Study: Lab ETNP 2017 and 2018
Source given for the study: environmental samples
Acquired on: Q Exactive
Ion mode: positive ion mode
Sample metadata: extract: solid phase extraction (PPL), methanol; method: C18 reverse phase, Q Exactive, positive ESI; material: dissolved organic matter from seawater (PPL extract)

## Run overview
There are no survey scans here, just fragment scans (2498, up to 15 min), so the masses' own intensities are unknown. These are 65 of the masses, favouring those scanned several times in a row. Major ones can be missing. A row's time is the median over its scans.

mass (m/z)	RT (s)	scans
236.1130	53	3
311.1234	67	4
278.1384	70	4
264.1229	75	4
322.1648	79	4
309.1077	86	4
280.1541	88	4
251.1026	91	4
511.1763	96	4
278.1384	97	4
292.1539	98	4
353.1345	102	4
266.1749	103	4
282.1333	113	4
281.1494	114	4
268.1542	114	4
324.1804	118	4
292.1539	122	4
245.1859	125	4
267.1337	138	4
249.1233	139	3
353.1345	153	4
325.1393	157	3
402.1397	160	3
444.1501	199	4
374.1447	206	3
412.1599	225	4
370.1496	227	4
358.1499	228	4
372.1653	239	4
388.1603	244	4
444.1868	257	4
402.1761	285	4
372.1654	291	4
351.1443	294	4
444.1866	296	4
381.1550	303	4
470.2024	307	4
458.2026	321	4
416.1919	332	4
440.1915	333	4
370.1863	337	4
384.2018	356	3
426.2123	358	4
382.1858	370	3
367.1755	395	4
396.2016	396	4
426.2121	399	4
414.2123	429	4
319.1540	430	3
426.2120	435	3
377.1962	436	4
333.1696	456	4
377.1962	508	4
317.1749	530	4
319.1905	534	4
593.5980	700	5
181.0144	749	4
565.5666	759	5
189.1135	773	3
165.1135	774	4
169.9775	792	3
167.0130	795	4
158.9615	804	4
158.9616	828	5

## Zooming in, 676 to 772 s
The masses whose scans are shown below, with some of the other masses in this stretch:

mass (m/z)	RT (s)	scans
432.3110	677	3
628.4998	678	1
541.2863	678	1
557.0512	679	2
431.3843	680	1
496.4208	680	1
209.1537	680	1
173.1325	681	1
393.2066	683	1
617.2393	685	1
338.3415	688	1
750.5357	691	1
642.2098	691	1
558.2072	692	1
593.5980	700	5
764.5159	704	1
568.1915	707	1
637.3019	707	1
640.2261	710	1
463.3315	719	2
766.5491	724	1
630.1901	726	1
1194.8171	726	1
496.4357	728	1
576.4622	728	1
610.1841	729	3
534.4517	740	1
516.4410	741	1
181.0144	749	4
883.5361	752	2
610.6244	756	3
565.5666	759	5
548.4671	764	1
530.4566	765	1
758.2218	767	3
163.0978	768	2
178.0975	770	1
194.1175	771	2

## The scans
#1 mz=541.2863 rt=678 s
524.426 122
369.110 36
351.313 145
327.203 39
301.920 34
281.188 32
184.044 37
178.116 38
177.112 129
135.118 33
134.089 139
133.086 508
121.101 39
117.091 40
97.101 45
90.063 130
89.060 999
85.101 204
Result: By mass alone: 89.060 C4H9O2+, 85.101 C6H13+. No formula scored well. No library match.

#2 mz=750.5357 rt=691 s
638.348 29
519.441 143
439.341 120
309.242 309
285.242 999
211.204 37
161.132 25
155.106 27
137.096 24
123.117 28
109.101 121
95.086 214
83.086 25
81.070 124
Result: By mass alone: 109.101 C8H13+, 95.086 C7H11+, 81.070 C6H9+. No formula scored well. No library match.

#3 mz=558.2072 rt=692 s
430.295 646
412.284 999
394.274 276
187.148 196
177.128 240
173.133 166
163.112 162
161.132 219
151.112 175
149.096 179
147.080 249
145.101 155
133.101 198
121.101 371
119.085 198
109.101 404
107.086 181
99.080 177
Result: By mass alone: 173.133 C13H17+, 163.112 C11H15O+, 161.132 C12H17+, 151.112 C10H15O+, 149.096 C10H13O+, 121.101 C9H13+, 119.085 C9H11+, 109.101 C8H13+, 107.086 C8H11+, 99.080 C6H11O+. No formula scored well. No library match.

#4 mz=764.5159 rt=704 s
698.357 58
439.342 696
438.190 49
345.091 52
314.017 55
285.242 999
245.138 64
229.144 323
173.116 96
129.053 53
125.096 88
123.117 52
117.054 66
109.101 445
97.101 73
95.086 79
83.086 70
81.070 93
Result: By mass alone: 125.096 C8H13O+, 123.117 C9H15+, 117.054 C5H9O3+, 109.101 C8H13+, 97.101 C7H13+, 95.086 C7H11+, 83.086 C6H11+, 81.070 C6H9+. No formula scored well. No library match.

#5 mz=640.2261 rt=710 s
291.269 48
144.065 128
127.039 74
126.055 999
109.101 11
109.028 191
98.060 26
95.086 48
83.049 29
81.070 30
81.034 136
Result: By mass alone: 144.065 C6H10NO3+, 127.039 C6H7O3+, 126.055 C6H8NO2+, 109.028 C6H5O2+, 81.034 C5H5O+. No formula scored well. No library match.

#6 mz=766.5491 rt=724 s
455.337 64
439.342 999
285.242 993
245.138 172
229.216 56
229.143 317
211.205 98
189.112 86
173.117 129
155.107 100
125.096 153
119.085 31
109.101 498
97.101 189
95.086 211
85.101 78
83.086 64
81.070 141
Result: By mass alone: 173.117 C9H17O3+, 155.107 C9H15O2+, 125.096 C8H13O+, 109.101 C8H13+, 97.101 C7H13+, 95.086 C7H11+, 85.101 C6H13+, 83.086 C6H11+, 81.070 C6H9+. No formula scored well. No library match.

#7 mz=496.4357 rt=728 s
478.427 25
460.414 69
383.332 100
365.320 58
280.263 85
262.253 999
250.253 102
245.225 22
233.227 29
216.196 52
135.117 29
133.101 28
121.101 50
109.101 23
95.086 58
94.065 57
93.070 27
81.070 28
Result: C30H58NO4+; most likely C30H57NO4 as [M+H]+. No structure assigned. Likely class: Fatty Acyls.
Peak formulas, by exact mass:
- 94.065: C6H8N+
- 95.086: C7H11+
- 121.101: C9H13+
- 216.196: C12H26NO2+
- 250.253: C17H32N+
- 262.253: C18H32N+
- 280.263: C18H34NO+
- 365.320: C27H41+
- 460.414: C30H54NO2+ loss of 2 H2O

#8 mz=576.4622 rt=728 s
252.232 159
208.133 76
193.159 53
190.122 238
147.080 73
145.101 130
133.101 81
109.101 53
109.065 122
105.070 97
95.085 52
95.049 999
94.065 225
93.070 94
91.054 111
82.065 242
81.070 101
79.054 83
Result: Ion formula probably C35H62NO5+.
Peak formulas, by exact mass:
- 79.054: C6H7+
- 81.070: C6H9+
- 82.065: C5H8N+
- 91.054: C7H7+
- 93.070: C7H9+
- 94.065: C6H8N+
- 95.049: C6H7O+
- 95.085: C7H11+
- 105.070: C8H9+
- 109.065: C7H9O+
- 109.101: C8H13+
- 147.080: C10H11O+
- 190.122: C12H16NO+
- 193.159: C13H21O+
- 208.133: C12H18NO2+
- 252.232: C16H30NO+

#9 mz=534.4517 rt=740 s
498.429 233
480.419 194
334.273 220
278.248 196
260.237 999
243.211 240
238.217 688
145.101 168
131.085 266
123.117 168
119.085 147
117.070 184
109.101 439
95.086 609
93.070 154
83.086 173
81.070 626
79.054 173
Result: Tentatively the lipid Cer 33:4;O3 (C33H59NO4, [M+H]+).
Peak formulas, by exact mass:
- 79.054: C6H7+
- 81.070: C6H9+
- 83.086: C6H11+
- 93.070: C7H9+
- 95.086: C7H11+
- 109.101: C8H13+
- 117.070: C9H9+
- 119.085: C9H11+
- 123.117: C9H15+
- 131.085: C10H11+
- 238.217: C15H28NO+
- 243.211: C18H27+
- 260.237: C18H30N+
- 278.248: C18H32NO+
- 334.273: C21H36NO2+
- 480.419: C33H54NO+ loss of 3 H2O

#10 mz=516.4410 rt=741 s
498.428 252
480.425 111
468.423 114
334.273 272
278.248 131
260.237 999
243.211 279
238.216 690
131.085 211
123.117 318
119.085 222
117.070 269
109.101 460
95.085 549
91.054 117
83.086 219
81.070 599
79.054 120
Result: Comes out with scan 9, and the two masses fit one molecule, C33H59NO4, as [M+H]+ there and [M+H-H2O]+ here. The ion is then C33H58NO3+.
Peak formulas, by exact mass:
- 79.054: C6H7+
- 81.070: C6H9+
- 83.086: C6H11+
- 91.054: C7H7+
- 95.085: C7H11+
- 109.101: C8H13+
- 117.070: C9H9+
- 119.085: C9H11+
- 123.117: C9H15+
- 131.085: C10H11+
- 238.216: C15H28NO+
- 243.211: C18H27+
- 260.237: C18H30N+
- 278.248: C18H32NO+
- 334.273: C21H36NO2+

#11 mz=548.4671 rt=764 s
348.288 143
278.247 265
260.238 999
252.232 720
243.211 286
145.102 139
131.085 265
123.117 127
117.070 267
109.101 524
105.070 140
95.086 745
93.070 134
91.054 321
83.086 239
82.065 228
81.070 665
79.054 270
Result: Tentatively the lipid Cer 34:4;O3 (C34H61NO4, [M+H]+).
Peak formulas, by exact mass:
- 79.054: C6H7+
- 81.070: C6H9+
- 82.065: C5H8N+
- 83.086: C6H11+
- 91.054: C7H7+
- 93.070: C7H9+
- 95.086: C7H11+
- 105.070: C8H9+
- 109.101: C8H13+
- 117.070: C9H9+
- 123.117: C9H15+
- 131.085: C10H11+
- 243.211: C18H27+
- 252.232: C16H30NO+
- 260.238: C18H30N+
- 278.247: C18H32NO+

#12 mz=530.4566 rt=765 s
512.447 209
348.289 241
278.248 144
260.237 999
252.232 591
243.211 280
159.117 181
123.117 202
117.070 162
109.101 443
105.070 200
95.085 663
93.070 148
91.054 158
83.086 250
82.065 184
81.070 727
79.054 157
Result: Elutes with scan 11, and together they fit one molecule, C34H61NO4, as [M+H]+ there and [M+H-H2O]+ here. So this ion is probably C34H60NO3+.
Peak formulas, by exact mass:
- 79.054: C6H7+
- 81.070: C6H9+
- 82.065: C5H8N+
- 83.086: C6H11+
- 91.054: C7H7+
- 93.070: C7H9+
- 95.085: C7H11+
- 105.070: C8H9+
- 109.101: C8H13+
- 117.070: C9H9+
- 123.117: C9H15+
- 159.117: C12H15+
- 243.211: C18H27+
- 252.232: C16H30NO+
- 260.237: C18H30N+
- 278.248: C18H32NO+
- 348.289: C22H38NO2+
- 512.447: C34H58NO2+ loss of H2O

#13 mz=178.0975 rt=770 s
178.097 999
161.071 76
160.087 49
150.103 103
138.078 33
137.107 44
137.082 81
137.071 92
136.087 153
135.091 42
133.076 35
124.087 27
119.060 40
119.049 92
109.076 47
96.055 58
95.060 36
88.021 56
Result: Ion formula C9H12N3O+; adduct and structure open.
Peak formulas, by exact mass:
- 95.060: C5H7N2+ loss of C4H5NO
- 96.055: C4H6N3+ loss of C5H6O
- 109.076: C6H9N2+ loss of C3H3NO
- 119.049: C8H7O+ loss of CH5N3
- 119.060: C7H7N2+ loss of C2H5NO
- 124.087: C6H10N3+ loss of C3H2O
- 133.076: C8H9N2+ loss of CH3NO
- 135.091: C8H11N2+ loss of HNCO
- 136.087: C7H10N3+ loss of C2H2O
- 137.071: C7H9N2O+ loss of C2H3N
- 138.078: C7H10N2O+•
- 150.103: C8H12N3+ loss of CO
- 160.087: C9H10N3+ loss of H2O
- 161.071: C9H9N2O+ loss of NH3
- 178.097: precursor

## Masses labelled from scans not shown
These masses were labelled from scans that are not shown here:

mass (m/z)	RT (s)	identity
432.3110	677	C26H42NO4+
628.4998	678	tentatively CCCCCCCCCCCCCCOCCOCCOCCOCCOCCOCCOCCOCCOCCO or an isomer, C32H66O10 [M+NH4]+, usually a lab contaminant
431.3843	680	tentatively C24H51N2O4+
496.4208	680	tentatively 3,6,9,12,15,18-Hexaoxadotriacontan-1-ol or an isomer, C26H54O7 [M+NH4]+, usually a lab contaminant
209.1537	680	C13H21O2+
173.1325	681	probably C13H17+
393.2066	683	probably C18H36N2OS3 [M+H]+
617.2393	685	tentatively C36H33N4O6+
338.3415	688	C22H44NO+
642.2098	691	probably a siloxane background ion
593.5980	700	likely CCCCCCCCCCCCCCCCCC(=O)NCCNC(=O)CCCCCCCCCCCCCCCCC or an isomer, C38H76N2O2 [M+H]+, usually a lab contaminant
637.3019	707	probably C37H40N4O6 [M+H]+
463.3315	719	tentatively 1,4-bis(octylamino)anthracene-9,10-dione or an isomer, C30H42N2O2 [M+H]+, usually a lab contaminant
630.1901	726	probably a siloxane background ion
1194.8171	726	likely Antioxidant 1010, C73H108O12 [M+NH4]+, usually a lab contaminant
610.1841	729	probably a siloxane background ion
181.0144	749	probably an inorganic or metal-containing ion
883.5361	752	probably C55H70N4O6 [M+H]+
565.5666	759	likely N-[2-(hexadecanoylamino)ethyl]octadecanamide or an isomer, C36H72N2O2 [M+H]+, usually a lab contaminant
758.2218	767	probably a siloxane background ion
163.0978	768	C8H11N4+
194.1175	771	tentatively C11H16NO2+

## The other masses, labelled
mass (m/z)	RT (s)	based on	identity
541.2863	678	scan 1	no label
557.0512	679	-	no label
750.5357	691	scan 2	no label
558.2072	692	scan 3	no label
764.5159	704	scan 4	no label
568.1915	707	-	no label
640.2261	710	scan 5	no label
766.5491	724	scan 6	no label
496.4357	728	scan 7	probably C30H57NO4 [M+H]+
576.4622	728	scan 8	tentatively C35H62NO5+
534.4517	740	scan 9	tentatively Cer 33:4;O3, C33H59NO4 [M+H]+
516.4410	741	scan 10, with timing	probably [M+H-H2O]+ of the molecule that gives 534.4517 (tentatively Cer 33:4;O3)
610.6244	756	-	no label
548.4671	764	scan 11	tentatively Cer 34:4;O3, C34H61NO4 [M+H]+
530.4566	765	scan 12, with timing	probably [M+H-H2O]+ of the molecule that gives 548.4671 (tentatively Cer 34:4;O3)
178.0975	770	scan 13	C9H12N3O+

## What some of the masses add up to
- At 740 s, 2 masses probably come from one molecule, tentatively Cer 33:4;O3 (C33H59NO4): 534.4517 [M+H]+ and 516.4410 [M+H-H2O]+.
- At 764 s, 2 masses probably come from one molecule, tentatively Cer 34:4;O3 (C34H61NO4): 548.4671 [M+H]+ and 530.4566 [M+H-H2O]+.